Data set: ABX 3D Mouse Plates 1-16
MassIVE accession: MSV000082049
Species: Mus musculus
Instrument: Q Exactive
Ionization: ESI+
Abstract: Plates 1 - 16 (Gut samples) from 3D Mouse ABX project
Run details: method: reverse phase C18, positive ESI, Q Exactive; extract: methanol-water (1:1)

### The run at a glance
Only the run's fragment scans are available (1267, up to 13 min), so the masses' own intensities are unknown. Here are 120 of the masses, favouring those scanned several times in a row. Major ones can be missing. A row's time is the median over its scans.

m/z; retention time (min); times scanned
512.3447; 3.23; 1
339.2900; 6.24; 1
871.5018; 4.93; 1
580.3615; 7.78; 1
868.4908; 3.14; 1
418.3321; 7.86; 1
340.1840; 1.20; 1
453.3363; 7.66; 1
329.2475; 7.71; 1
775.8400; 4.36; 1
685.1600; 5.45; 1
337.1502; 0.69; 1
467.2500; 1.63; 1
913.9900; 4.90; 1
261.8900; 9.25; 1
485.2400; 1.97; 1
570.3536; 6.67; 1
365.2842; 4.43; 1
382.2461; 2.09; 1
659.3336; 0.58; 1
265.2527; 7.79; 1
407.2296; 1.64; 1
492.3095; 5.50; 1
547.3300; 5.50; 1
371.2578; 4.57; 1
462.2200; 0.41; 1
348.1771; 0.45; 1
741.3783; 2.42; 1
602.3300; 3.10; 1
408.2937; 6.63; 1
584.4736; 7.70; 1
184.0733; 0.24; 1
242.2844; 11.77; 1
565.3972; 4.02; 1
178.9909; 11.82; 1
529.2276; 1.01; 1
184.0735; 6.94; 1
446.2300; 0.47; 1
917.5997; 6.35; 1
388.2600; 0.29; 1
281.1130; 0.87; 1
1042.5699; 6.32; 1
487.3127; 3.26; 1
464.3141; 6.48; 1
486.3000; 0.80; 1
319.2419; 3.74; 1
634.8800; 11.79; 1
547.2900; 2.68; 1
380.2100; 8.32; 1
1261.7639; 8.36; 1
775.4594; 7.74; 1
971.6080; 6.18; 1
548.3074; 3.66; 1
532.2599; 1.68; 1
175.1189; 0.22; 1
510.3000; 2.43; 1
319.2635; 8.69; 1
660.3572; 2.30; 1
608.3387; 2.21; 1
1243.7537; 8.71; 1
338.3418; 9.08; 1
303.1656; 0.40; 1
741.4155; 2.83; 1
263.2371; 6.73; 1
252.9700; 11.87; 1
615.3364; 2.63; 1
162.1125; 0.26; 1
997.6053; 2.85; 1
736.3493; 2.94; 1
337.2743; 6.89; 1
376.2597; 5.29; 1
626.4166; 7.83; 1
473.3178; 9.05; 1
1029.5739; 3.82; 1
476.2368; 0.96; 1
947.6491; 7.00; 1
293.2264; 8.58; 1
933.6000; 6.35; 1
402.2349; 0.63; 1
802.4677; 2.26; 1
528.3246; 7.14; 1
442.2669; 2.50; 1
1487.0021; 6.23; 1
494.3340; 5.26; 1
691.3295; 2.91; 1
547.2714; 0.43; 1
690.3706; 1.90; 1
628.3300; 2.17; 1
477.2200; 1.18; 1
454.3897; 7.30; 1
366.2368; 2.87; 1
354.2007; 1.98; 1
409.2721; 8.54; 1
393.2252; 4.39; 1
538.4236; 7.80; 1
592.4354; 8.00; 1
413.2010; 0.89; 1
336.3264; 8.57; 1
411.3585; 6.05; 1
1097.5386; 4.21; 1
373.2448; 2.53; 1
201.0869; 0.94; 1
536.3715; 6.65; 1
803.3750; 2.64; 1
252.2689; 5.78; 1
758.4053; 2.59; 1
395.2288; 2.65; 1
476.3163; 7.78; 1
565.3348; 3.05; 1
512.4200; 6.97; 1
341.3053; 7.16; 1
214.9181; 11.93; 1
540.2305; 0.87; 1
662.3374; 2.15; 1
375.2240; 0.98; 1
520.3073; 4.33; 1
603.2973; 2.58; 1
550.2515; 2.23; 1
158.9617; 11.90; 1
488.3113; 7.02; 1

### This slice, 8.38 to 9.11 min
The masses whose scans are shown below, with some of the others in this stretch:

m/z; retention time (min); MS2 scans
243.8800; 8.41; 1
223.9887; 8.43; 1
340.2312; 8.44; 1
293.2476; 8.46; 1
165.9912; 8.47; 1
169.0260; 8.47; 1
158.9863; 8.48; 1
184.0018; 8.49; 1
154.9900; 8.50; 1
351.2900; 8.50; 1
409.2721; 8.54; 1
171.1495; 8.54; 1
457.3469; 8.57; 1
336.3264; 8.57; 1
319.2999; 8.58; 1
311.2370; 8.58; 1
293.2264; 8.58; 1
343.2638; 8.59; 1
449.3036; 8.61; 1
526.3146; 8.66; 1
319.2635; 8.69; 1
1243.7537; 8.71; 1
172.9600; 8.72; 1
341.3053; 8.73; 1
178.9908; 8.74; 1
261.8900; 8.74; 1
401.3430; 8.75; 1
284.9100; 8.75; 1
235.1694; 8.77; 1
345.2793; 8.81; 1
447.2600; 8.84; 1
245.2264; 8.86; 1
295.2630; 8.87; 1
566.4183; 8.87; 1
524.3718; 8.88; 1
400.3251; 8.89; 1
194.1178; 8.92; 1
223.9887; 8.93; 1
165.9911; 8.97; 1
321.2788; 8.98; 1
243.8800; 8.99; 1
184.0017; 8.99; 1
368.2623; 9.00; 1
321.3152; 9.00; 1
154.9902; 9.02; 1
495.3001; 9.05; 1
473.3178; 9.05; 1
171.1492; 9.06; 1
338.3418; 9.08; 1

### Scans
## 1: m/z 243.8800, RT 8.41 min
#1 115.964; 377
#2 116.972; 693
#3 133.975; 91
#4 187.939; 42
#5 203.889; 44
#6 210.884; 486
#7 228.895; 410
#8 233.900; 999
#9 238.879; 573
Likely inorganic or metal-containing ion.

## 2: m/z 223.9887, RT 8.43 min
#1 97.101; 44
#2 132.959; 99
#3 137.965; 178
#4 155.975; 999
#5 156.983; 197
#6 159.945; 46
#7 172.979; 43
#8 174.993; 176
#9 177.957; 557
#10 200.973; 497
Likely inorganic or metal-containing ion.

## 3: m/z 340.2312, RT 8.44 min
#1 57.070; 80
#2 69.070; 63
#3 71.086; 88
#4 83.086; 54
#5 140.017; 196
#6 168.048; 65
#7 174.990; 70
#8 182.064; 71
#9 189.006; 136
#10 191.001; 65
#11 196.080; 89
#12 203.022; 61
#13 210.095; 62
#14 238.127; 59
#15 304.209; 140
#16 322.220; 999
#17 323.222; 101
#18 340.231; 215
Likely formula C19H33NO2S ([M+H]+, ion C19H34NO2S+). Likely class: Azoles.
Assigned peaks: 57.070 C4H9+ | 69.070 C5H9+ | 71.086 C5H11+ | 83.086 C6H11+ | 140.017 C6H6NOS+ | 168.048 C8H10NOS+ | 182.064 C9H12NOS+ | 196.080 C10H14NOS+ | 210.095 C11H16NOS+ | 238.127 C13H20NOS+ | 304.209 C19H30NS+ | 322.220 C19H32NOS+ | 340.231 precursor

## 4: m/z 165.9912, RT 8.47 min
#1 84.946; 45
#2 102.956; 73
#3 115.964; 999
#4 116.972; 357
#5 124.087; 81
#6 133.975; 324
Likely inorganic or metal-containing ion.

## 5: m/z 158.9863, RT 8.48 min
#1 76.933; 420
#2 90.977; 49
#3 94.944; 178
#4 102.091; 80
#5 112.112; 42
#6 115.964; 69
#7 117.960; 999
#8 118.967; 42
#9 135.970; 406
Likely inorganic or metal-containing ion.

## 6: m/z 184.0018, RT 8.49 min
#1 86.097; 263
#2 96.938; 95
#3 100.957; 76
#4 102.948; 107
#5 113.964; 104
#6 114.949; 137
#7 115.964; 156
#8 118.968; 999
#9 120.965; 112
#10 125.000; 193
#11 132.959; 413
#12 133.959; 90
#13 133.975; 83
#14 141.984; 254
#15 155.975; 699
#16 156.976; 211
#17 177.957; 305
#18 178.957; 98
Likely inorganic or metal-containing ion.

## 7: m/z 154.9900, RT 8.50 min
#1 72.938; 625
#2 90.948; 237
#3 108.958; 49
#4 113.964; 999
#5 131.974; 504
Likely inorganic or metal-containing ion.

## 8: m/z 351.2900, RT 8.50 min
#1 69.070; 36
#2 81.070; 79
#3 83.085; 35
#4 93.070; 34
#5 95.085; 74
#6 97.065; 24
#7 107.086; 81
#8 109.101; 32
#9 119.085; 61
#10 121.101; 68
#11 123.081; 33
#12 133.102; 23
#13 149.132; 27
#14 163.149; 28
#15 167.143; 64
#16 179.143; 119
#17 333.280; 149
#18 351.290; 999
[M+H]+ of C22H38O3; a weak lead is 3,4-Dimethyl-5-pentyl-2-furanundecanoic acid, CCCCCc1oc(CCCCCCCCCCC(=O)O)c(C)c1C or something close to it.
Assigned peaks: 69.070 C5H9+ | 81.070 C6H9+ | 83.085 C6H11+ | 93.070 C7H9+ | 95.085 C7H11+ | 97.065 C6H9O+ | 107.086 C8H11+ | 109.101 C8H13+ | 119.085 C9H11+ | 121.101 C9H13+ | 123.081 C8H11O+ | 133.102 C10H13+ | 149.132 C11H17+ | 163.149 C12H19+ | 167.143 C11H19O+ | 179.143 C12H19O+ | 333.280 C22H37O2+ | 351.290 precursor

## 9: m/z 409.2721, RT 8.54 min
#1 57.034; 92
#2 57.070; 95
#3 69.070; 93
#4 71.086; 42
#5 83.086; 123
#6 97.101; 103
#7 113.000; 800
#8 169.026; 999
Likely formula C20H41O6P ([M+H]+, ion C20H42O6P+).
Assigned peaks: 57.034 C3H5O+ | 57.070 C4H9+ | 69.070 C5H9+ | 71.086 C5H11+ | 83.086 C6H11+ | 97.101 C7H13+ | 113.000 CH6O4P+ | 169.026 C4H10O5P+
Ranked candidates for C20H41O6P [M+H]+: CCCCCCCCCCCCCCCC1OCC(COP(=O)(O)OC)O1 (in silico), p=19% | none of these, p=81%

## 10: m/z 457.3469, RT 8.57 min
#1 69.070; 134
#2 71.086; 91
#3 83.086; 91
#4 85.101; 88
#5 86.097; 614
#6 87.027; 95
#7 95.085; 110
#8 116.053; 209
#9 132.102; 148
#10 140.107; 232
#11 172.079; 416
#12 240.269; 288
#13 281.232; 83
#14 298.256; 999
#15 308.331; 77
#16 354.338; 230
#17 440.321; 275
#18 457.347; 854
Likely formula C25H48N2O3S ([M+H]+, ion C25H49N2O3S+). Likely class: Carboxylic acids and derivatives.
Assigned peaks: 69.070 C5H9+ | 71.086 C5H11+ | 83.086 C6H11+ | 85.101 C6H13+ | 86.097 C5H12N+ | 87.027 C4H7S+ | 95.085 C7H11+ | 116.053 C5H10NS+ | 132.102 C6H14NO2+ | 140.107 C8H14NO+ | 172.079 C8H14NOS+ | 240.269 C16H34N+ | 298.256 C18H36NS+ | 308.331 C21H42N+ | 354.338 C22H44NO2+ | 440.321 C25H46NO3S+ | 457.347 precursor

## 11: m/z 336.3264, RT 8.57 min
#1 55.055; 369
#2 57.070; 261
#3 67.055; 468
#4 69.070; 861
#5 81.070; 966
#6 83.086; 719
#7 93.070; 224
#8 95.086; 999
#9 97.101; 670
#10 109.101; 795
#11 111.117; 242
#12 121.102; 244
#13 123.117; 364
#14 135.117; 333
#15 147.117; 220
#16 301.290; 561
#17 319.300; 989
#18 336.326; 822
Tentatively the lipid FA 22:2 amide (C22H41NO, [M+H]+).
Assigned peaks: 55.055 C4H7+ | 57.070 C4H9+ | 67.055 C5H7+ | 69.070 C5H9+ | 81.070 C6H9+ | 83.086 C6H11+ | 93.070 C7H9+ | 95.086 C7H11+ | 97.101 C7H13+ | 109.101 C8H13+ | 111.117 C8H15+ | 121.102 C9H13+ | 123.117 C9H15+ | 135.117 C10H15+ | 147.117 C11H15+ | 301.290 C22H37+ | 319.300 C22H39O+ | 336.326 precursor

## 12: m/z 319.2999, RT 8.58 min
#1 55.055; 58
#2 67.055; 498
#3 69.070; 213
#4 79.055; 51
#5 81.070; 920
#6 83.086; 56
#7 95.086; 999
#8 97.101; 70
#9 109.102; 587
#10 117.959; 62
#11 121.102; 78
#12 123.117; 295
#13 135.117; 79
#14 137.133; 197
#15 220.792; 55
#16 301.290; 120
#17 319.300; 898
Elutes with scan 11, and together they fit one molecule, C22H41NO, as [M+H]+ there and [M+H-NH3]+ here. So this ion is probably C22H39O+.
Assigned peaks: 55.055 C4H7+ | 67.055 C5H7+ | 69.070 C5H9+ | 79.055 C6H7+ | 81.070 C6H9+ | 83.086 C6H11+ | 95.086 C7H11+ | 97.101 C7H13+ | 109.102 C8H13+ | 121.102 C9H13+ | 123.117 C9H15+ | 135.117 C10H15+ | 137.133 C10H17+ | 301.290 C22H37+ | 319.300 precursor

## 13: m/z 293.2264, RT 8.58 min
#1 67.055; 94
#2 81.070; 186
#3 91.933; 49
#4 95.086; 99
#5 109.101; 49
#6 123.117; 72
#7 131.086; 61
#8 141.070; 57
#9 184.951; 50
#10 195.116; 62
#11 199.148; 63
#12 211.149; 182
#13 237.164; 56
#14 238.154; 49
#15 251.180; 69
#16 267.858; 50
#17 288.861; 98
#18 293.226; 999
Best ion formula, uncertain: C22H29+.
Assigned peaks: 67.055 C5H7+ | 81.070 C6H9+ | 95.086 C7H11+ | 109.101 C8H13+ | 123.117 C9H15+ | 131.086 C10H11+ | 141.070 C11H9+ | 195.116 C15H15+ | 199.148 C15H19+ | 211.149 C16H19+ | 237.164 C18H21+ | 251.180 C19H23+ | 293.226 precursor

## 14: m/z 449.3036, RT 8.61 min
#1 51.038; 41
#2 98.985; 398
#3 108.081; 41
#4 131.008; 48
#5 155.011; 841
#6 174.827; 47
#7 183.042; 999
Best ion formula, uncertain: C23H46O6P+. This scan alone may not settle the call.
Assigned peaks: 98.985 H4O4P+ | 155.011 C3H8O5P+ | 183.042 C5H12O5P+

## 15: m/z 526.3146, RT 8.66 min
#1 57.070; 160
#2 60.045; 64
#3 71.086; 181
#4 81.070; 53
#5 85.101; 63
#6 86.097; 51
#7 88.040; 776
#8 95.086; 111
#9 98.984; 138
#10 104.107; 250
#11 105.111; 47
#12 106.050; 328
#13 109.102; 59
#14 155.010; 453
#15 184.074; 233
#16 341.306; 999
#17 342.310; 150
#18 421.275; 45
Tentatively the lipid LPS 18:0 (C24H48NO9P, [M+H]+).
Assigned peaks: 57.070 C4H9+ | 60.045 C2H6NO+ | 71.086 C5H11+ | 81.070 C6H9+ | 85.101 C6H13+ | 86.097 C5H12N+ | 88.040 C3H6NO2+ | 95.086 C7H11+ | 98.984 H4O4P+ | 104.107 C5H14NO+ | 106.050 C3H8NO3+ | 109.102 C8H13+ | 155.010 C3H8O5P+ | 184.074 C5H15NO4P+ | 341.306 C21H41O3+

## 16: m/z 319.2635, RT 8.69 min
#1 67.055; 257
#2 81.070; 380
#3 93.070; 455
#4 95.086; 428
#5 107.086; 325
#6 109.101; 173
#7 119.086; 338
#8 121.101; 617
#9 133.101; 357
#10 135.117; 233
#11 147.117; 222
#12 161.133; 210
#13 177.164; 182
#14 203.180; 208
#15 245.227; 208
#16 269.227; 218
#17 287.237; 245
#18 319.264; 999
Tentatively the lipid FA 20:3;O methyl ester (C21H36O3, [M+H-H2O]+).
Assigned peaks: 67.055 C5H7+ | 81.070 C6H9+ | 93.070 C7H9+ | 95.086 C7H11+ | 107.086 C8H11+ | 109.101 C8H13+ | 119.086 C9H11+ | 121.101 C9H13+ | 133.101 C10H13+ | 135.117 C10H15+ | 147.117 C11H15+ | 161.133 C12H17+ | 177.164 C13H21+ | 203.180 C15H23+ | 245.227 C18H29+ | 269.227 C20H29+ | 287.237 C20H31O+ | 319.264 precursor

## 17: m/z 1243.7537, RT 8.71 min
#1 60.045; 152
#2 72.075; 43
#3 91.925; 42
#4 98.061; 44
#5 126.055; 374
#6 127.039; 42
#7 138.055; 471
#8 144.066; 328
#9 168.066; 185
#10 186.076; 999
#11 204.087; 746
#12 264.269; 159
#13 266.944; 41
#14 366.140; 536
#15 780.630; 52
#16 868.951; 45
[M+H]+ of C60H110N2O24; a weak lead is iGb4Cer t18:0/16:1, CCCCCCC=CCCCCCCCC(=O)NC(COC1OC(CO)C(OC2OC(CO)C(O)C(OC3OC(CO)C(O)C(OC4OC(CO)C(O)C(O)C4NC(C)=O)C3O)C2O)C(O)C1O)C(O)C(O)CCCCCCCCCCCCCC or something close to it. Likely class: Sphingolipids.
Assigned peaks: 60.045 C2H6NO+ | 98.061 C5H8NO+ | 126.055 C6H8NO2+ | 127.039 C6H7O3+ | 138.055 C7H8NO2+ | 144.066 C6H10NO3+ | 168.066 C8H10NO3+ | 186.076 C8H12NO4+ | 204.087 C8H14NO5+ | 264.269 C18H34N+ | 366.140 C14H24NO10+

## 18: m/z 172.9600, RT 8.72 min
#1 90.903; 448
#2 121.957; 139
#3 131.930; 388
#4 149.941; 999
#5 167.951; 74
Likely inorganic or metal-containing ion.

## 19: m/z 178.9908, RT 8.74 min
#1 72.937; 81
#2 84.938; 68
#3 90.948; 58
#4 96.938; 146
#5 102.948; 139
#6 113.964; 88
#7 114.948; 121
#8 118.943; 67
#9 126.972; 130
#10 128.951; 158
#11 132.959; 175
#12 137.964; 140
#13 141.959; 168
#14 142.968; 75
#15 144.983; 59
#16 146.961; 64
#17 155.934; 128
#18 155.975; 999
Likely inorganic or metal-containing ion.

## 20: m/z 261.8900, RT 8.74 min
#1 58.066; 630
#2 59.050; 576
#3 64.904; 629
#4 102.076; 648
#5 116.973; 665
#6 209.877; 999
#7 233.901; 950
Likely inorganic or metal-containing ion.

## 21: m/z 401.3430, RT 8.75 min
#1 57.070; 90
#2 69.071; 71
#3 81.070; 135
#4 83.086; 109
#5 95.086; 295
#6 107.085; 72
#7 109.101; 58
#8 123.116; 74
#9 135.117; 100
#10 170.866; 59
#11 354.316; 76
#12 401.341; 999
Tentatively Calcidiol, C=C1CCC(O)CC1=CC=C1CCCC2(C)C1CCC2C(C)CCCC(C)(C)O (C27H44O2, [M+H]+).
Assigned peaks: 57.070 C4H9+ | 69.071 C5H9+ | 81.070 C6H9+ | 83.086 C6H11+ | 95.086 C7H11+ | 107.085 C8H11+ | 109.101 C8H13+ | 123.116 C9H15+ | 135.117 C10H15+ | 401.341 precursor
Ranked candidates for C27H44O2 [M+H]+: Calcidiol, C=C1CCC(O)CC1=CC=C1CCCC2(C)C1CCC2C(C)CCCC(C)(C)O, p=61% | 7-Oxocholesterol, CC(C)CCCC(C)C1CCC2C3C(=O)C=C4CC(O)CCC4(C)C3CCC12C, p=6% | CC(C)CCCC(C)C1CC2C3C(C)CC4OC(=O)C=CC4(C)C3CCC2(C)C1, p=4% | CC(C)CCCC(C)C1CCC2C3C(C)CC4OC(=O)C=CC4(C)C3CCC12C, p=3% | none of these, p=26%

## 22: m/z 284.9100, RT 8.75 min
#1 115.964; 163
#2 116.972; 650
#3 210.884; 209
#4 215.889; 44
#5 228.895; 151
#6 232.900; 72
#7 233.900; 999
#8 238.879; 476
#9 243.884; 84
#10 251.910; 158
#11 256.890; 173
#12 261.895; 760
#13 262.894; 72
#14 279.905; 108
Likely inorganic or metal-containing ion.

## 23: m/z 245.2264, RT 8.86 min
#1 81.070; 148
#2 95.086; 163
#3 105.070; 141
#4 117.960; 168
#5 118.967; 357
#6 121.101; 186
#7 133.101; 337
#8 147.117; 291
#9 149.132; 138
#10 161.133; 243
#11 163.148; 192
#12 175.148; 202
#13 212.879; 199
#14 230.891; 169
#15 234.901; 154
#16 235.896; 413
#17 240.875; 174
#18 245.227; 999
Composition C18H29+; not identified further.
Assigned peaks: 81.070 C6H9+ | 95.086 C7H11+ | 105.070 C8H9+ | 121.101 C9H13+ | 133.101 C10H13+ | 147.117 C11H15+ | 149.132 C11H17+ | 161.133 C12H17+ | 163.148 C12H19+ | 175.148 C13H19+ | 245.227 precursor
Ranked candidates for C18H30O [M+H-H2O]+: octadeca-7,9,12,15-tetraen-6-ol, CCC=CCC=CCC=CC=CC(O)CCCCC, p=14% | octadeca-4,6,9,12-tetraen-3-ol, CCCCCC=CCC=CCC=CC=CC(O)CC, p=9% | none of these, p=77%

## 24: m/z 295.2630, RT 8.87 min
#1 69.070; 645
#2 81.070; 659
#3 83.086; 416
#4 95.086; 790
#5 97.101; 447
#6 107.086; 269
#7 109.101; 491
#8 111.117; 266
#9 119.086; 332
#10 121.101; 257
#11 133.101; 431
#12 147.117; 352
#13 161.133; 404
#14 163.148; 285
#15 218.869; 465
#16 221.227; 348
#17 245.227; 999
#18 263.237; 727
Tentatively the lipid FA 18:1;O methyl ester (C19H36O3, [M+H-H2O]+).
Assigned peaks: 69.070 C5H9+ | 81.070 C6H9+ | 83.086 C6H11+ | 95.086 C7H11+ | 97.101 C7H13+ | 107.086 C8H11+ | 109.101 C8H13+ | 111.117 C8H15+ | 119.086 C9H11+ | 121.101 C9H13+ | 133.101 C10H13+ | 147.117 C11H15+ | 161.133 C12H17+ | 163.148 C12H19+ | 221.227 C16H29+ | 245.227 C18H29+ | 263.237 C18H31O+

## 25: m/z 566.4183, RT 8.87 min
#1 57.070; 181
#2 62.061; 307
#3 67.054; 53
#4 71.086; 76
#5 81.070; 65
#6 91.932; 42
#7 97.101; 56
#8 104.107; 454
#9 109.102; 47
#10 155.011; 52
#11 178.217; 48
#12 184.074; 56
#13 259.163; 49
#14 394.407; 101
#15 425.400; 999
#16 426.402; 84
Composition C29H61NO7P+; not identified further. Likely class: Glycerophospholipids.
Assigned peaks: 57.070 C4H9+ | 62.061 C2H8NO+ | 67.054 C5H7+ | 71.086 C5H11+ | 81.070 C6H9+ | 97.101 C7H13+ | 104.107 C5H14NO+ | 109.102 C8H13+ | 155.011 C3H8O5P+ | 184.074 C5H15NO4P+ | 425.400 C27H53O3+

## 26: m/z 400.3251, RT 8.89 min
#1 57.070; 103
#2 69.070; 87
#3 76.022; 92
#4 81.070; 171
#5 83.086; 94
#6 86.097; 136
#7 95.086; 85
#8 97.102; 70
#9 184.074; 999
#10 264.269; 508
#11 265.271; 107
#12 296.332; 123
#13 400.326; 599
Fragments with one fitting formula: 97.102 C7H13+, 95.086 C7H11+, 86.097 C5H12N+, 83.086 C6H11+, 81.070 C6H9+, 69.070 C5H9+, 57.070 C4H9+.

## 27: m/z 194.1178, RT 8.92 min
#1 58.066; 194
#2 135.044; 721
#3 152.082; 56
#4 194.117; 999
Likely formula C11H15NO2 ([M+H]+, ion C11H16NO2+). This scan alone may not settle the call.
Assigned peaks: 58.066 C3H8N+ | 135.044 C8H7O2+ | 194.117 precursor
Ranked candidates for C11H15NO2 [M+H]+: 1,3-Benzodioxolylbutanamine, CCC(N)Cc1ccc2c(c1)OCO2, p=10% | 3-[[ethyl(methyl)amino]methyl]benzoic acid, CCN(C)Cc1cccc(C(=O)O)c1, p=4% | none of these, p=86%

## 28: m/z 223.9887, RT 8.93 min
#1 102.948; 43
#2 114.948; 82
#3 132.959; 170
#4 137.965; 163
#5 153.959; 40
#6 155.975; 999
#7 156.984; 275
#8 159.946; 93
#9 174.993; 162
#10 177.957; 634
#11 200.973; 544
Likely inorganic or metal-containing ion.

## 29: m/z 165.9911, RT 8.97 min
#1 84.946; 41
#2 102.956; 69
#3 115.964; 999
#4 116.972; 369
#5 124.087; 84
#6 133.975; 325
Likely inorganic or metal-containing ion.

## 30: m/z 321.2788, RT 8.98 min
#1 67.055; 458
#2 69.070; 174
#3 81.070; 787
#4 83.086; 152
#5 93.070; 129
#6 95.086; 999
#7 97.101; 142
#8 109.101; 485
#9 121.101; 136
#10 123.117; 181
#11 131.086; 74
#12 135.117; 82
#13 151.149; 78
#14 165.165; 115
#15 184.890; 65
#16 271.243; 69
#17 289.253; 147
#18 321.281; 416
Tentatively the lipid FA 20:2;O methyl ester (C21H38O3, [M+H-H2O]+).
Assigned peaks: 67.055 C5H7+ | 69.070 C5H9+ | 81.070 C6H9+ | 83.086 C6H11+ | 93.070 C7H9+ | 95.086 C7H11+ | 97.101 C7H13+ | 109.101 C8H13+ | 121.101 C9H13+ | 123.117 C9H15+ | 131.086 C10H11+ | 135.117 C10H15+ | 151.149 C11H19+ | 165.165 C12H21+ | 271.243 C20H31+ | 289.253 C20H33O+ | 321.281 precursor

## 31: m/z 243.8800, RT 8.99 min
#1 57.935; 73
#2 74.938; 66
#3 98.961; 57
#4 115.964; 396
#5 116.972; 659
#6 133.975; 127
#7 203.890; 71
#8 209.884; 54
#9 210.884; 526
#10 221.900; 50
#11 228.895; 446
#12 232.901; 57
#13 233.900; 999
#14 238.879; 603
Likely inorganic or metal-containing ion.

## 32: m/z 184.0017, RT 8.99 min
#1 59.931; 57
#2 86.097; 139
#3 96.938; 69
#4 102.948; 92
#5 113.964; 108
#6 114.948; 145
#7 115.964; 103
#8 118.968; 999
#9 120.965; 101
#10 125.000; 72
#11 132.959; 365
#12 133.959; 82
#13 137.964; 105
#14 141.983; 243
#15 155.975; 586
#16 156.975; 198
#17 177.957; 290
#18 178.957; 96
Likely inorganic or metal-containing ion.

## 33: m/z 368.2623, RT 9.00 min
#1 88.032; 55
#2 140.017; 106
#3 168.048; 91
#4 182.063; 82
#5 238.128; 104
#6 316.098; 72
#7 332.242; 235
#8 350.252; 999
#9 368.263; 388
Likely formula C21H37NO2S ([M+H]+, ion C21H38NO2S+).
Assigned peaks: 140.017 C6H6NOS+ | 168.048 C8H10NOS+ | 182.063 C9H12NOS+ | 332.242 C21H34NS+ | 350.252 C21H36NOS+ | 368.263 precursor

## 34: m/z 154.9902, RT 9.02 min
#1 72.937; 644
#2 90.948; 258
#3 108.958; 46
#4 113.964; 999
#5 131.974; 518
Likely inorganic or metal-containing ion.

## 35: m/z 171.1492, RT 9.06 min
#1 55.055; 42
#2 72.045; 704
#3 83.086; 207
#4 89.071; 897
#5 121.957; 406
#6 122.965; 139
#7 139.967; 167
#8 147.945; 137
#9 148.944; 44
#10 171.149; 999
Likely formula C9H18N2O ([M+H]+, ion C9H19N2O+).
Assigned peaks: 55.055 C4H7+ | 72.045 C3H6NO+ | 83.086 C6H11+ | 89.071 C3H9N2O+ | 171.149 precursor
Ranked candidates for C9H18N2O [M+H]+: 3-Cyclohexyl-1,1-dimethylurea, CN(C)C(=O)NC1CCCCC1, p=24% | none of these, p=76%

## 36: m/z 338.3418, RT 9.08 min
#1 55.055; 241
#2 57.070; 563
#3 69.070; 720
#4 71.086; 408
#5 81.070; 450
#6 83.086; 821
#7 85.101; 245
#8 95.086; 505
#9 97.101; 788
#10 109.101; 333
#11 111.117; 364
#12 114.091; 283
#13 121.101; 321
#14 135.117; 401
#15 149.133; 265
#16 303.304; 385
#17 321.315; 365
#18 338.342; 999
Likely formula C22H43NO ([M+H]+, ion C22H44NO+). Likely class: Fatty Acyls.
Assigned peaks: 55.055 C4H7+ | 57.070 C4H9+ | 69.070 C5H9+ | 71.086 C5H11+ | 81.070 C6H9+ | 83.086 C6H11+ | 85.101 C6H13+ | 95.086 C7H11+ | 97.101 C7H13+ | 109.101 C8H13+ | 111.117 C8H15+ | 114.091 C6H12NO+ | 121.101 C9H13+ | 135.117 C10H15+ | 149.133 C11H17+ | 303.304 C22H39+ | 321.315 C22H41O+ | 338.342 precursor

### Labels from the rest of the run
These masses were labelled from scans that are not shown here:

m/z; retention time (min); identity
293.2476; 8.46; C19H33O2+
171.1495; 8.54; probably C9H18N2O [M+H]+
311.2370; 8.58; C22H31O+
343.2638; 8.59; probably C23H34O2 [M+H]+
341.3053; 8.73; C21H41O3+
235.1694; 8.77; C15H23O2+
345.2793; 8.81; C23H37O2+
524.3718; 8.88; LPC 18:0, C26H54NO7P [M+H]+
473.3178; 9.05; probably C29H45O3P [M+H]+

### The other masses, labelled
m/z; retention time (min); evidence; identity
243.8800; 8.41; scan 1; probably an inorganic or metal-containing ion
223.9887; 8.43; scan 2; probably an inorganic or metal-containing ion
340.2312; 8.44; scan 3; probably C19H33NO2S [M+H]+
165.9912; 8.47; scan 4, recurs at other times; probably an inorganic or metal-containing ion (perhaps background, or a peak's tail)
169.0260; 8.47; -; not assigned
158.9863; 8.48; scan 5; probably an inorganic or metal-containing ion
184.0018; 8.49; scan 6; probably an inorganic or metal-containing ion
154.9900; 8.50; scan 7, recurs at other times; probably an inorganic or metal-containing ion (perhaps background, or a peak's tail)
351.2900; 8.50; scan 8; tentatively 3,4-Dimethyl-5-pentyl-2-furanundecanoic acid or an isomer, C22H38O3 [M+H]+
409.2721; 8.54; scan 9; probably C20H41O6P [M+H]+
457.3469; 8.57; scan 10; probably C25H48N2O3S [M+H]+
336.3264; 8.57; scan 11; tentatively FA 22:2 amide, C22H41NO [M+H]+, usually a lab contaminant
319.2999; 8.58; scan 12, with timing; probably [M+H-NH3]+ of the molecule that gives 336.3264 (tentatively FA 22:2 amide), usually a lab contaminant
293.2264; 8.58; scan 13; tentatively C22H29+
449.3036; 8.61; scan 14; tentatively C23H46O6P+
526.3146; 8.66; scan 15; tentatively LPS 18:0, C24H48NO9P [M+H]+
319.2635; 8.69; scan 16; tentatively FA 20:3;O methyl ester, C21H36O3 [M+H-H2O]+
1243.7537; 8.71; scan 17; tentatively iGb4Cer t18:0/16:1 or an isomer, C60H110N2O24 [M+H]+
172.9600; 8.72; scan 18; probably an inorganic or metal-containing ion
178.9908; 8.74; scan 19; probably an inorganic or metal-containing ion
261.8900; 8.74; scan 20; probably an inorganic or metal-containing ion
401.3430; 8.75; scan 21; tentatively Calcidiol, C27H44O2 [M+H]+
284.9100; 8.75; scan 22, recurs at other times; probably an inorganic or metal-containing ion (perhaps background, or a peak's tail)
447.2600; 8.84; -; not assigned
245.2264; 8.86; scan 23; C18H29+
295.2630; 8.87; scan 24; tentatively FA 18:1;O methyl ester, C19H36O3 [M+H-H2O]+
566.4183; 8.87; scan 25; C29H61NO7P+
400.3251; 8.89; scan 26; not assigned
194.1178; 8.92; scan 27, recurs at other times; probably C11H15NO2 [M+H]+ (perhaps background, or a peak's tail)
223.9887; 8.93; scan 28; probably an inorganic or metal-containing ion
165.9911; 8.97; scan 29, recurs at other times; probably an inorganic or metal-containing ion (perhaps background, or a peak's tail)
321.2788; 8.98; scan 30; tentatively FA 20:2;O methyl ester, C21H38O3 [M+H-H2O]+
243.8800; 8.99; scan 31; probably an inorganic or metal-containing ion
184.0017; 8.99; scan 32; probably an inorganic or metal-containing ion
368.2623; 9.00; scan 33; probably C21H37NO2S [M+H]+
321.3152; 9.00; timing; probably [M+H-NH3]+ of the molecule that gives 338.3418 (C22H43NO)
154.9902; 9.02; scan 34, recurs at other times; probably an inorganic or metal-containing ion (perhaps background, or a peak's tail)
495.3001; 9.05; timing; probably [M+Na]+ of the molecule that gives 473.3178 (C29H45O3P)
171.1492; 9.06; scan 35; probably C9H18N2O [M+H]+
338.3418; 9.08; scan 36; probably C22H43NO [M+H]+

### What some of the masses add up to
- At 8.57 min, 2 masses probably come from one molecule, tentatively FA 22:2 amide (C22H41NO), usually a lab contaminant: 336.3264 [M+H]+ and 319.2999 [M+H-NH3]+.
- At 9.05 min, 2 masses probably come from one molecule, C29H45O3P: 473.3178 [M+H]+ and 495.3001 [M+Na]+.
- At 9.08 min, 2 masses probably come from one molecule, C22H43NO: 338.3418 [M+H]+ and 321.3152 [M+H-NH3]+.